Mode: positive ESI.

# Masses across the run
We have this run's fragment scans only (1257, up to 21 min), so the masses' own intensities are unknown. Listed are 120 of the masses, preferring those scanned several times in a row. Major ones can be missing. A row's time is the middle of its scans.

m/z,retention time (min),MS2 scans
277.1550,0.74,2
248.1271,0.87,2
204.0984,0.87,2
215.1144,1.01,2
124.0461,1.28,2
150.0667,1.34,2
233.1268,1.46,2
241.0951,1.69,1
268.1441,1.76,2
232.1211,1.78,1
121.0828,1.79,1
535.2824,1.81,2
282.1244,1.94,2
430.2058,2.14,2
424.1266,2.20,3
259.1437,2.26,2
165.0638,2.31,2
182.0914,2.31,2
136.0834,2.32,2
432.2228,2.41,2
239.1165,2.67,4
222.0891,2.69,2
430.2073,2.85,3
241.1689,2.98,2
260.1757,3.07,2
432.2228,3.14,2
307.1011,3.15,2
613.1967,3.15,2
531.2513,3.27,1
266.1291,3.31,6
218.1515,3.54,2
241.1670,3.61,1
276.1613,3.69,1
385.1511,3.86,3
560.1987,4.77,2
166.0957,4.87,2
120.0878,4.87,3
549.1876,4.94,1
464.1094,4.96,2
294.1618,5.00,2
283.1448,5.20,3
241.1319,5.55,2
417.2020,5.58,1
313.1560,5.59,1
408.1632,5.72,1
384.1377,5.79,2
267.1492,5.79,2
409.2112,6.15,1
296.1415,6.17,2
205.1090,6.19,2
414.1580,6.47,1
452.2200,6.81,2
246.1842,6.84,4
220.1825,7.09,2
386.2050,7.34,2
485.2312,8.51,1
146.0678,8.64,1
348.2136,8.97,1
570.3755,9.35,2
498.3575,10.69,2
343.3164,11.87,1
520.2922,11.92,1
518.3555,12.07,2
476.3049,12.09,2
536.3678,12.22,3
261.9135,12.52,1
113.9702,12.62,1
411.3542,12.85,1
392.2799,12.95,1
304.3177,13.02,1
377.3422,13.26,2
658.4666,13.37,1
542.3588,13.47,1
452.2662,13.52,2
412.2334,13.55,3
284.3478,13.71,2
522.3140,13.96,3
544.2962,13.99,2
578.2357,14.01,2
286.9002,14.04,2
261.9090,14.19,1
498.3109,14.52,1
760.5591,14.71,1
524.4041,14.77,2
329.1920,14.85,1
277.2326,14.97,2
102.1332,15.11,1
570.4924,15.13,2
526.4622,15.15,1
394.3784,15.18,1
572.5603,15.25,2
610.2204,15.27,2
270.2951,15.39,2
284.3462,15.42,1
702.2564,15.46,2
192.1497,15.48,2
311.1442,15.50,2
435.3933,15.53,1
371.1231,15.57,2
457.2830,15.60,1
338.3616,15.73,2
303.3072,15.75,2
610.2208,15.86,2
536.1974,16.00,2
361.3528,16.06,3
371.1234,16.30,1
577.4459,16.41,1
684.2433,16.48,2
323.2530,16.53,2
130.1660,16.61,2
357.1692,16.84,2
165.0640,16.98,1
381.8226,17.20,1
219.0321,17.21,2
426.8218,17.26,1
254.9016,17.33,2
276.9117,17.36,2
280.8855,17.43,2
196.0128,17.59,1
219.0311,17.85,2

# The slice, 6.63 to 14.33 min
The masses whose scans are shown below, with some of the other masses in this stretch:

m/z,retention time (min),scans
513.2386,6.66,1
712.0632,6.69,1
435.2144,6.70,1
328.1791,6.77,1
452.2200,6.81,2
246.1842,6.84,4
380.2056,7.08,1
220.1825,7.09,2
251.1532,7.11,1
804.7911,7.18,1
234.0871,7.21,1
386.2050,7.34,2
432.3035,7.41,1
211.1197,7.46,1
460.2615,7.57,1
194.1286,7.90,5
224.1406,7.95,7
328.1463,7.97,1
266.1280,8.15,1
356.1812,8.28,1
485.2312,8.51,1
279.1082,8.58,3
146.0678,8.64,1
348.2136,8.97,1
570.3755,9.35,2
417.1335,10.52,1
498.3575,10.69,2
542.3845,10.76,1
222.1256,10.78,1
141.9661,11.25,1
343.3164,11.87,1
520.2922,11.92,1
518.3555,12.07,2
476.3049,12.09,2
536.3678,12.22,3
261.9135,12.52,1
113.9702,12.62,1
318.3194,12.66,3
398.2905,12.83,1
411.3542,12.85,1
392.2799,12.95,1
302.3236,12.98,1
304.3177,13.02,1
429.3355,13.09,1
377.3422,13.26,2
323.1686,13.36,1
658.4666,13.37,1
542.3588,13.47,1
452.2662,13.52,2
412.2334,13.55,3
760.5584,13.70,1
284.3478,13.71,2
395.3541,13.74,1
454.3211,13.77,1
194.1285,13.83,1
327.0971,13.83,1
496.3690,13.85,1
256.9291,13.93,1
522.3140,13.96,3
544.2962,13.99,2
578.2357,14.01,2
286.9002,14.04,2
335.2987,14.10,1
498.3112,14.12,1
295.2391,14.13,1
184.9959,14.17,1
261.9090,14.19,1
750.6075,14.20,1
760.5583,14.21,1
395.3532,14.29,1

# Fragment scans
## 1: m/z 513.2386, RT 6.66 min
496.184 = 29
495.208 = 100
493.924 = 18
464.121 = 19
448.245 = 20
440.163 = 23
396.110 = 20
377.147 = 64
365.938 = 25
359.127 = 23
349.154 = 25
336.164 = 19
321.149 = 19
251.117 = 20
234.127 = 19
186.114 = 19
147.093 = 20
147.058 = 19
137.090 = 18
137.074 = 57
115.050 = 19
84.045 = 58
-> Low-mass fragments fit 84.045 C4H6NO+. Possible markers: 84.045 (glutamate or glutamine fragment). No confident formula. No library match.

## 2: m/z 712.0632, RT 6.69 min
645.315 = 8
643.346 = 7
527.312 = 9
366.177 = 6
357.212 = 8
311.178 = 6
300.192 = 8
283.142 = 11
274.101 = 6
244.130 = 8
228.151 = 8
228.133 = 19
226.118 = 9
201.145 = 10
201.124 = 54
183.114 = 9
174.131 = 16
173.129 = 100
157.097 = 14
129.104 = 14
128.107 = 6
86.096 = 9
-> Low-mass fragments fit 86.096 C5H12N+. No confident formula. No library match.

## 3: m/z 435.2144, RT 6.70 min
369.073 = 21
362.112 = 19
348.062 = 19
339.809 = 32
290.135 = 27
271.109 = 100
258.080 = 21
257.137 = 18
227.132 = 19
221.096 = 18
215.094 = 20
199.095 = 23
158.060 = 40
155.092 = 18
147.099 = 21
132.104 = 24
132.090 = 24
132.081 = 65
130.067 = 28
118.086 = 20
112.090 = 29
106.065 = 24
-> Low-mass fragments fit 118.086 C5H12NO2+. No confident formula. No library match.

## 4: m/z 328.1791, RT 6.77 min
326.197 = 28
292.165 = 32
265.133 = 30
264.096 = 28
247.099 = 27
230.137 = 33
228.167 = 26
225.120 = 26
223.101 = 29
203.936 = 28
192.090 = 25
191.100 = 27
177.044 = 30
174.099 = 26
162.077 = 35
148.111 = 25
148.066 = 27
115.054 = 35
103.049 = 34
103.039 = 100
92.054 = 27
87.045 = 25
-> Mass differences fit C6H12O6 to 148.111. Low-mass fragments fit 103.049 C3H7N2O2+, 87.045 C4H7O2+. No confident formula. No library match.

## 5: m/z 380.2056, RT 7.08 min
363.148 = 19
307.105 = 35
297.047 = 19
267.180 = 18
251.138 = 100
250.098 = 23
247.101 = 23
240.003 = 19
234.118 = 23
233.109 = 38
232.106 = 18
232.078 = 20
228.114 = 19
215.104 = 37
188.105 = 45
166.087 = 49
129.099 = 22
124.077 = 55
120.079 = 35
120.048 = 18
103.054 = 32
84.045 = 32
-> Low-mass fragments fit 84.045 C4H6NO+. Possible markers: 84.045 (glutamate or glutamine fragment). No confident formula. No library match.

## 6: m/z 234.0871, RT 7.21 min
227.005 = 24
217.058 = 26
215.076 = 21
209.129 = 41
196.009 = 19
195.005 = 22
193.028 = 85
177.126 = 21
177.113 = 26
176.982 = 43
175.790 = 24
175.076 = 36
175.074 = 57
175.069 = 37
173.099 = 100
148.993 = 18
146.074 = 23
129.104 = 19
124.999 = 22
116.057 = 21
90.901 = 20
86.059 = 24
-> Mass differences fit NH3 to 217.058. Low-mass fragments fit 86.059 C4H8NO+. No confident formula. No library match.

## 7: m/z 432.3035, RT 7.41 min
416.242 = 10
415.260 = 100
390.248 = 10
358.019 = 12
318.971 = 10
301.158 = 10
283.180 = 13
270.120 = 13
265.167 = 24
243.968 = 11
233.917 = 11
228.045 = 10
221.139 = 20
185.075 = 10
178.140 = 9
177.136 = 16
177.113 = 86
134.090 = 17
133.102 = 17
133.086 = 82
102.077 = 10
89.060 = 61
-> Low-mass fragments fit 89.060 C4H9O2+. Possible markers: 89.060 (polyethylene glycol unit). No confident formula. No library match.

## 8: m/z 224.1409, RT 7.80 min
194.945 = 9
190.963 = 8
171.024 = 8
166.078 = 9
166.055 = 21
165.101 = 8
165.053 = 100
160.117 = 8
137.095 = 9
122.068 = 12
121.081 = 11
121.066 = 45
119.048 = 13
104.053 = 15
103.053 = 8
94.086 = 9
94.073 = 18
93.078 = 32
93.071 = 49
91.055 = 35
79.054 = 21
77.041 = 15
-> Low-mass fragments fit 93.071 C7H9+. Ranked ion formulas (unconfirmed): C11H18N3O2+ 0.15. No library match.

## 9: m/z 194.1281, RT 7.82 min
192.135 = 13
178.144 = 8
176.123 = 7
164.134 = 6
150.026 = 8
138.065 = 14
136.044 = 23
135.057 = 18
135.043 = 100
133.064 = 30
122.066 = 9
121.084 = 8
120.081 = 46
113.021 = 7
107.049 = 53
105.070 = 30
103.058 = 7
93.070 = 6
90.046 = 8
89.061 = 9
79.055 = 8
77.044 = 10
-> Tentative composition C10H16N3O+. The call may need more than this one scan.
Structure candidates for C10H15N3O [M+H]+, most likely first:
Guanoxyfen, N=C(N)NCCCOc1ccccc1 0.24
N-[2-(1H-imidazol-5-yl)ethyl]-3-methylbut-2-enamide, CC(C)=CC(=O)NCCc1cnc[nH]1 0.06
not listed 0.70
Peak formulas, by exact mass:
m/z 79.055 C6H7+
m/z 93.070 C7H9+
m/z 105.070 C8H9+ loss of C2H7N3O
m/z 107.049 C7H7O+ loss of C3H9N3
m/z 120.081 C8H10N+ loss of C2H6N2O
m/z 133.064 C9H9O+ loss of CH7N3
m/z 135.057 C7H7N2O+ loss of C3H9N
m/z 138.065 C6H8N3O+ loss of C4H8

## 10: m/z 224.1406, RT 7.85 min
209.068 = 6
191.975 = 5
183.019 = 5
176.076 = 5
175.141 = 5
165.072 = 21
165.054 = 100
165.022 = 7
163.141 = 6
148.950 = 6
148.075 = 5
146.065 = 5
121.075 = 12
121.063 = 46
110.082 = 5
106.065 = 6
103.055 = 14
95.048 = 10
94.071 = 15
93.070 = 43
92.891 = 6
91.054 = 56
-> Ranked ion formulas (unconfirmed): C11H18N3O2+ 0.29. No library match.

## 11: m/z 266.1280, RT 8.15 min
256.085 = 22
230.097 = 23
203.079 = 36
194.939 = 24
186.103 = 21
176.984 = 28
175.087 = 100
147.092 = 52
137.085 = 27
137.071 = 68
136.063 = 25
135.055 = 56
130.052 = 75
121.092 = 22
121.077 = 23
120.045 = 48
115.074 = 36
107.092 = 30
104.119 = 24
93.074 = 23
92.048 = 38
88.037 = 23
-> Mass differences fit C5H7NO3 to 137.085. Low-mass fragments fit 104.119 C4H14N3+. Ranked ion formulas (unconfirmed): C11H16N5O3+ 0.48. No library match.

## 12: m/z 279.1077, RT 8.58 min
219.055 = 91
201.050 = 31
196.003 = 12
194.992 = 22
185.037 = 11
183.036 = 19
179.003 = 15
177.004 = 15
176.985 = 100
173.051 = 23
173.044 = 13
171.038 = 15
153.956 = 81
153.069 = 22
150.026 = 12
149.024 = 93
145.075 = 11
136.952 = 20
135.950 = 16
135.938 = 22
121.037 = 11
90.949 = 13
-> Low-mass fragments fit 171.038 C6H7N2O4+. No confident formula. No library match.

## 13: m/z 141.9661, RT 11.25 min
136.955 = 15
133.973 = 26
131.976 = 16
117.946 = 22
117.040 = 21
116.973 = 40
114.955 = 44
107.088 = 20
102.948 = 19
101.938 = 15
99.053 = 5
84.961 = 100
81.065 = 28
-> Mass differences fit HCN to 114.955. No confident formula. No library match.

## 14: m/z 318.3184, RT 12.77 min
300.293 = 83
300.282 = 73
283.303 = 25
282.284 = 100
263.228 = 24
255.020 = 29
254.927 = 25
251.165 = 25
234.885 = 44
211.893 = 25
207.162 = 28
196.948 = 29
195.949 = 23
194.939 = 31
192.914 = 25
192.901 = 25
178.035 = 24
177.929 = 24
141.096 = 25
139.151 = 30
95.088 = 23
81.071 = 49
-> Tentative composition C22H40N+. This scan alone may not settle the call. Some main peaks are unassigned, so the spectrum may be mixed.

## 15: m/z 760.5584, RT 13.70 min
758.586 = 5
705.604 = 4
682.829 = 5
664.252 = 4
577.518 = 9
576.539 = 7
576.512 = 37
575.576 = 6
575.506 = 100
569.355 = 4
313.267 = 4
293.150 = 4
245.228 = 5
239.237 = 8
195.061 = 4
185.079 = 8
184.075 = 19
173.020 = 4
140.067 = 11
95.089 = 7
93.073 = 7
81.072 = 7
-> Tentative composition C41H79NO9P+. This scan alone may not settle the call.
Peak formulas, by exact mass:
m/z 173.020 C3H10O6P+
m/z 239.237 C16H31O+
m/z 245.228 C18H29+
m/z 293.150 C13H26O5P+
m/z 575.506 C37H67O4+
m/z 575.576 C39H75O2+
m/z 576.539 C37H70NO3+

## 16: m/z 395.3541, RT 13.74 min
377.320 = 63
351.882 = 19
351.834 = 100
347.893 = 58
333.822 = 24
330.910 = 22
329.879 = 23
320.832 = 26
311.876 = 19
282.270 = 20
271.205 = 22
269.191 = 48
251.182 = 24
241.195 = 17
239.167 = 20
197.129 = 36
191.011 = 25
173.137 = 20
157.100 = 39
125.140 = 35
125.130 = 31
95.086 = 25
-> Low-mass fragments fit 95.086 C7H11+. No confident formula. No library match.

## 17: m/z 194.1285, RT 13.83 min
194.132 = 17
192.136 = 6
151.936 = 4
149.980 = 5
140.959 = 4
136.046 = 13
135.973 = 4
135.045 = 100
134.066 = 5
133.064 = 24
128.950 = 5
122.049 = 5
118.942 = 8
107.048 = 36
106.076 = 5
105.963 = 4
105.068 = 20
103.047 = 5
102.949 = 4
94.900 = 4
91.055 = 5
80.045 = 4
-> Tentative composition C10H16N3O+. The call may need more than this one scan. Some main peaks are unassigned, so the spectrum may be mixed.

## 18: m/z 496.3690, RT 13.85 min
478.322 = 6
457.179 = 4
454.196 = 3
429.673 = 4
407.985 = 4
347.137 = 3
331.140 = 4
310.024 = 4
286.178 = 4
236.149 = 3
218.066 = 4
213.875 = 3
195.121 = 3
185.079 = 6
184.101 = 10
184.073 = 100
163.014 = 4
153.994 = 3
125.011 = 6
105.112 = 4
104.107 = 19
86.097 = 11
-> Low-mass fragments fit 104.107 C5H14NO+, 86.097 C5H12N+. Possible markers: 104.107 (choline). No confident formula. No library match.

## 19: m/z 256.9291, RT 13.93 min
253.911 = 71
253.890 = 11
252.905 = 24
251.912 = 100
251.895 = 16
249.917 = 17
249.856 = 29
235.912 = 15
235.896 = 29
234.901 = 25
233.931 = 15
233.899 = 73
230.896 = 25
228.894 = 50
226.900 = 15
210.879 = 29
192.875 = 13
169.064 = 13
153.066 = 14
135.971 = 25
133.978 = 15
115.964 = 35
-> Tentative composition C4H9Cl3O4P+. This scan alone may not settle the call. Some main peaks are unassigned, so the spectrum may be mixed.

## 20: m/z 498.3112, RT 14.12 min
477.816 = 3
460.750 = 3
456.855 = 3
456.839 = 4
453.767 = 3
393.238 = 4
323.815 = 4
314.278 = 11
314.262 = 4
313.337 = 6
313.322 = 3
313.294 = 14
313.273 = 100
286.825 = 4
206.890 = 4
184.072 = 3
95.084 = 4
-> Tentative composition C22H40N7O6+. The call may need more than this one scan.
Structure candidates for C22H39N7O6 [M+H]+, most likely first:
CC(C)CC(NC(=O)C(CCCNC(=N)N)NC(=O)C1CCC(=O)N1)C(=O)NC(C(=O)O)C(C)C (in silico) 0.08
CCC(C)C(NC(=O)C(CCCNC(=N)N)NC(=O)C1CCC(=O)N1)C(=O)NC(C(=O)O)C(C)C (in silico) 0.03
not listed 0.89
Peak formulas, by exact mass:
m/z 95.084 C7H11+
m/z 313.294 C17H37N4O+

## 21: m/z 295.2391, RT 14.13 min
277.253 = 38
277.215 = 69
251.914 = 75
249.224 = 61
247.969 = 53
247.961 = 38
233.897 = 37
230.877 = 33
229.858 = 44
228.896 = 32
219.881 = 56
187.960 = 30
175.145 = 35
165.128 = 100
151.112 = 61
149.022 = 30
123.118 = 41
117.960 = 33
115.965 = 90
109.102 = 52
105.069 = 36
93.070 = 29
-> Low-mass fragments fit 123.118 C9H15+, 109.102 C8H13+. No confident formula. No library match.

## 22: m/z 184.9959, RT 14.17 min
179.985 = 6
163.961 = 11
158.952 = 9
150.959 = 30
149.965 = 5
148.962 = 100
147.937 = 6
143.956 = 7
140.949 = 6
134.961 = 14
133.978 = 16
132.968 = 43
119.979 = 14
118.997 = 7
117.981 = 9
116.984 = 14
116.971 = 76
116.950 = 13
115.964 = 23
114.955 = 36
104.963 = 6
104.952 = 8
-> Likely inorganic or metal-containing ion. This scan alone may not settle the call.

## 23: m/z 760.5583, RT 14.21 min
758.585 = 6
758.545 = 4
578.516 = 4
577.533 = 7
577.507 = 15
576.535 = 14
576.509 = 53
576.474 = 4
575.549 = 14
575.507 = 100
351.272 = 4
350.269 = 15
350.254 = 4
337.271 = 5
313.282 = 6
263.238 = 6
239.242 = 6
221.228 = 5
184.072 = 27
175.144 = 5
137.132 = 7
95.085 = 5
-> Likely the lipid PS O-35:2 (C41H78NO9P, [M+H]+).
Peak formulas, by exact mass:
m/z 95.085 C7H11+
m/z 137.132 C10H17+
m/z 184.072 C5H15NO4P+
m/z 221.228 C16H29+
m/z 263.238 C18H31O+
m/z 337.271 C21H37O3+
m/z 350.269 C21H36NO3+
m/z 575.507 C37H67O4+
m/z 575.549 C35H76O3P+
m/z 576.535 C37H70NO3+
m/z 577.533 C34H74O4P+

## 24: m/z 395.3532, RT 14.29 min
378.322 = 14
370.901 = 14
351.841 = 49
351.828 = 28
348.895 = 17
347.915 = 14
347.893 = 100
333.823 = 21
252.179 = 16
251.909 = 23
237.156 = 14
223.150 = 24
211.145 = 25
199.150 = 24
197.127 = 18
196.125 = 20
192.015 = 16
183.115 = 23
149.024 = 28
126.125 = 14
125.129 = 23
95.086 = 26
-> Mass differences fit NH3 to 378.322. Low-mass fragments fit 95.086 C7H11+. No confident formula. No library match.

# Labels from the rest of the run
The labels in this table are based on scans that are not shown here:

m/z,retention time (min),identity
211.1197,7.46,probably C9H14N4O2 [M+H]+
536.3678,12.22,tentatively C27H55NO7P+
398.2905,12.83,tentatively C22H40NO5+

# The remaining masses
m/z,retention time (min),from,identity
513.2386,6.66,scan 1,unassigned
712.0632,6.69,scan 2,unassigned
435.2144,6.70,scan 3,unassigned
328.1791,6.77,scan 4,unassigned
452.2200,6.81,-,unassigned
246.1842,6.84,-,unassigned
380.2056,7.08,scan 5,unassigned
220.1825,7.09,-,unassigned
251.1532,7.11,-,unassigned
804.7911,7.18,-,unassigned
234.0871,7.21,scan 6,unassigned
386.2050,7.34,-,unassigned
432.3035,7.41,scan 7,unassigned
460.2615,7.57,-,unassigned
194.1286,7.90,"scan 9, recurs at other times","tentatively C10H16N3O+ (perhaps background, or a peak's tail)"
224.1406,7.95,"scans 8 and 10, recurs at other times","unassigned (perhaps background, or a peak's tail)"
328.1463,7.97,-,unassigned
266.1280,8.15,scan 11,unassigned
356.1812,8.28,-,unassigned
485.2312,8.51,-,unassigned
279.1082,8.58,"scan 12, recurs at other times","unassigned (perhaps background, or a peak's tail)"
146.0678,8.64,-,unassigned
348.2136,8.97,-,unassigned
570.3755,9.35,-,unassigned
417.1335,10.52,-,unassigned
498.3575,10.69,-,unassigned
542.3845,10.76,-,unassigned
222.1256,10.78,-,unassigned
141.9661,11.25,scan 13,unassigned
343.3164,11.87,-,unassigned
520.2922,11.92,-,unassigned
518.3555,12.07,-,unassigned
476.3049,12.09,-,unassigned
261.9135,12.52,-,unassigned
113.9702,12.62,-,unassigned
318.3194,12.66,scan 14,tentatively C22H40N+ (the spectrum may be mixed)
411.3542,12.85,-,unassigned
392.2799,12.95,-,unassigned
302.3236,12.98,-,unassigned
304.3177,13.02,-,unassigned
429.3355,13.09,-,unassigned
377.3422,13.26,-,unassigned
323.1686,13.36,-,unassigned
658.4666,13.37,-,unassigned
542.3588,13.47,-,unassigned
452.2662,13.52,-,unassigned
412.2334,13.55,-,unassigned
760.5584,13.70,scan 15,tentatively C41H79NO9P+
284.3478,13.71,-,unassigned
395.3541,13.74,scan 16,unassigned
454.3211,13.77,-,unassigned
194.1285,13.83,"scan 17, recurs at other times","tentatively C10H16N3O+ (the spectrum may be mixed) (perhaps background, or a peak's tail)"
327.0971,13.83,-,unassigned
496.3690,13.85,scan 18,unassigned
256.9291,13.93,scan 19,tentatively C4H9Cl3O4P+ (the spectrum may be mixed)
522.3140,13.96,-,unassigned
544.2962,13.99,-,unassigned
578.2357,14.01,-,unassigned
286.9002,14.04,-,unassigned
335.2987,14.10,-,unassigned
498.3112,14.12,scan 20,tentatively C22H40N7O6+
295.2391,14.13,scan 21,unassigned
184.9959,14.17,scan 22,probably an inorganic or metal-containing ion
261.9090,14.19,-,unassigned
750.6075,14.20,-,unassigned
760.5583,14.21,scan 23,"likely PS O-35:2, C41H78NO9P [M+H]+"
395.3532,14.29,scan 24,unassigned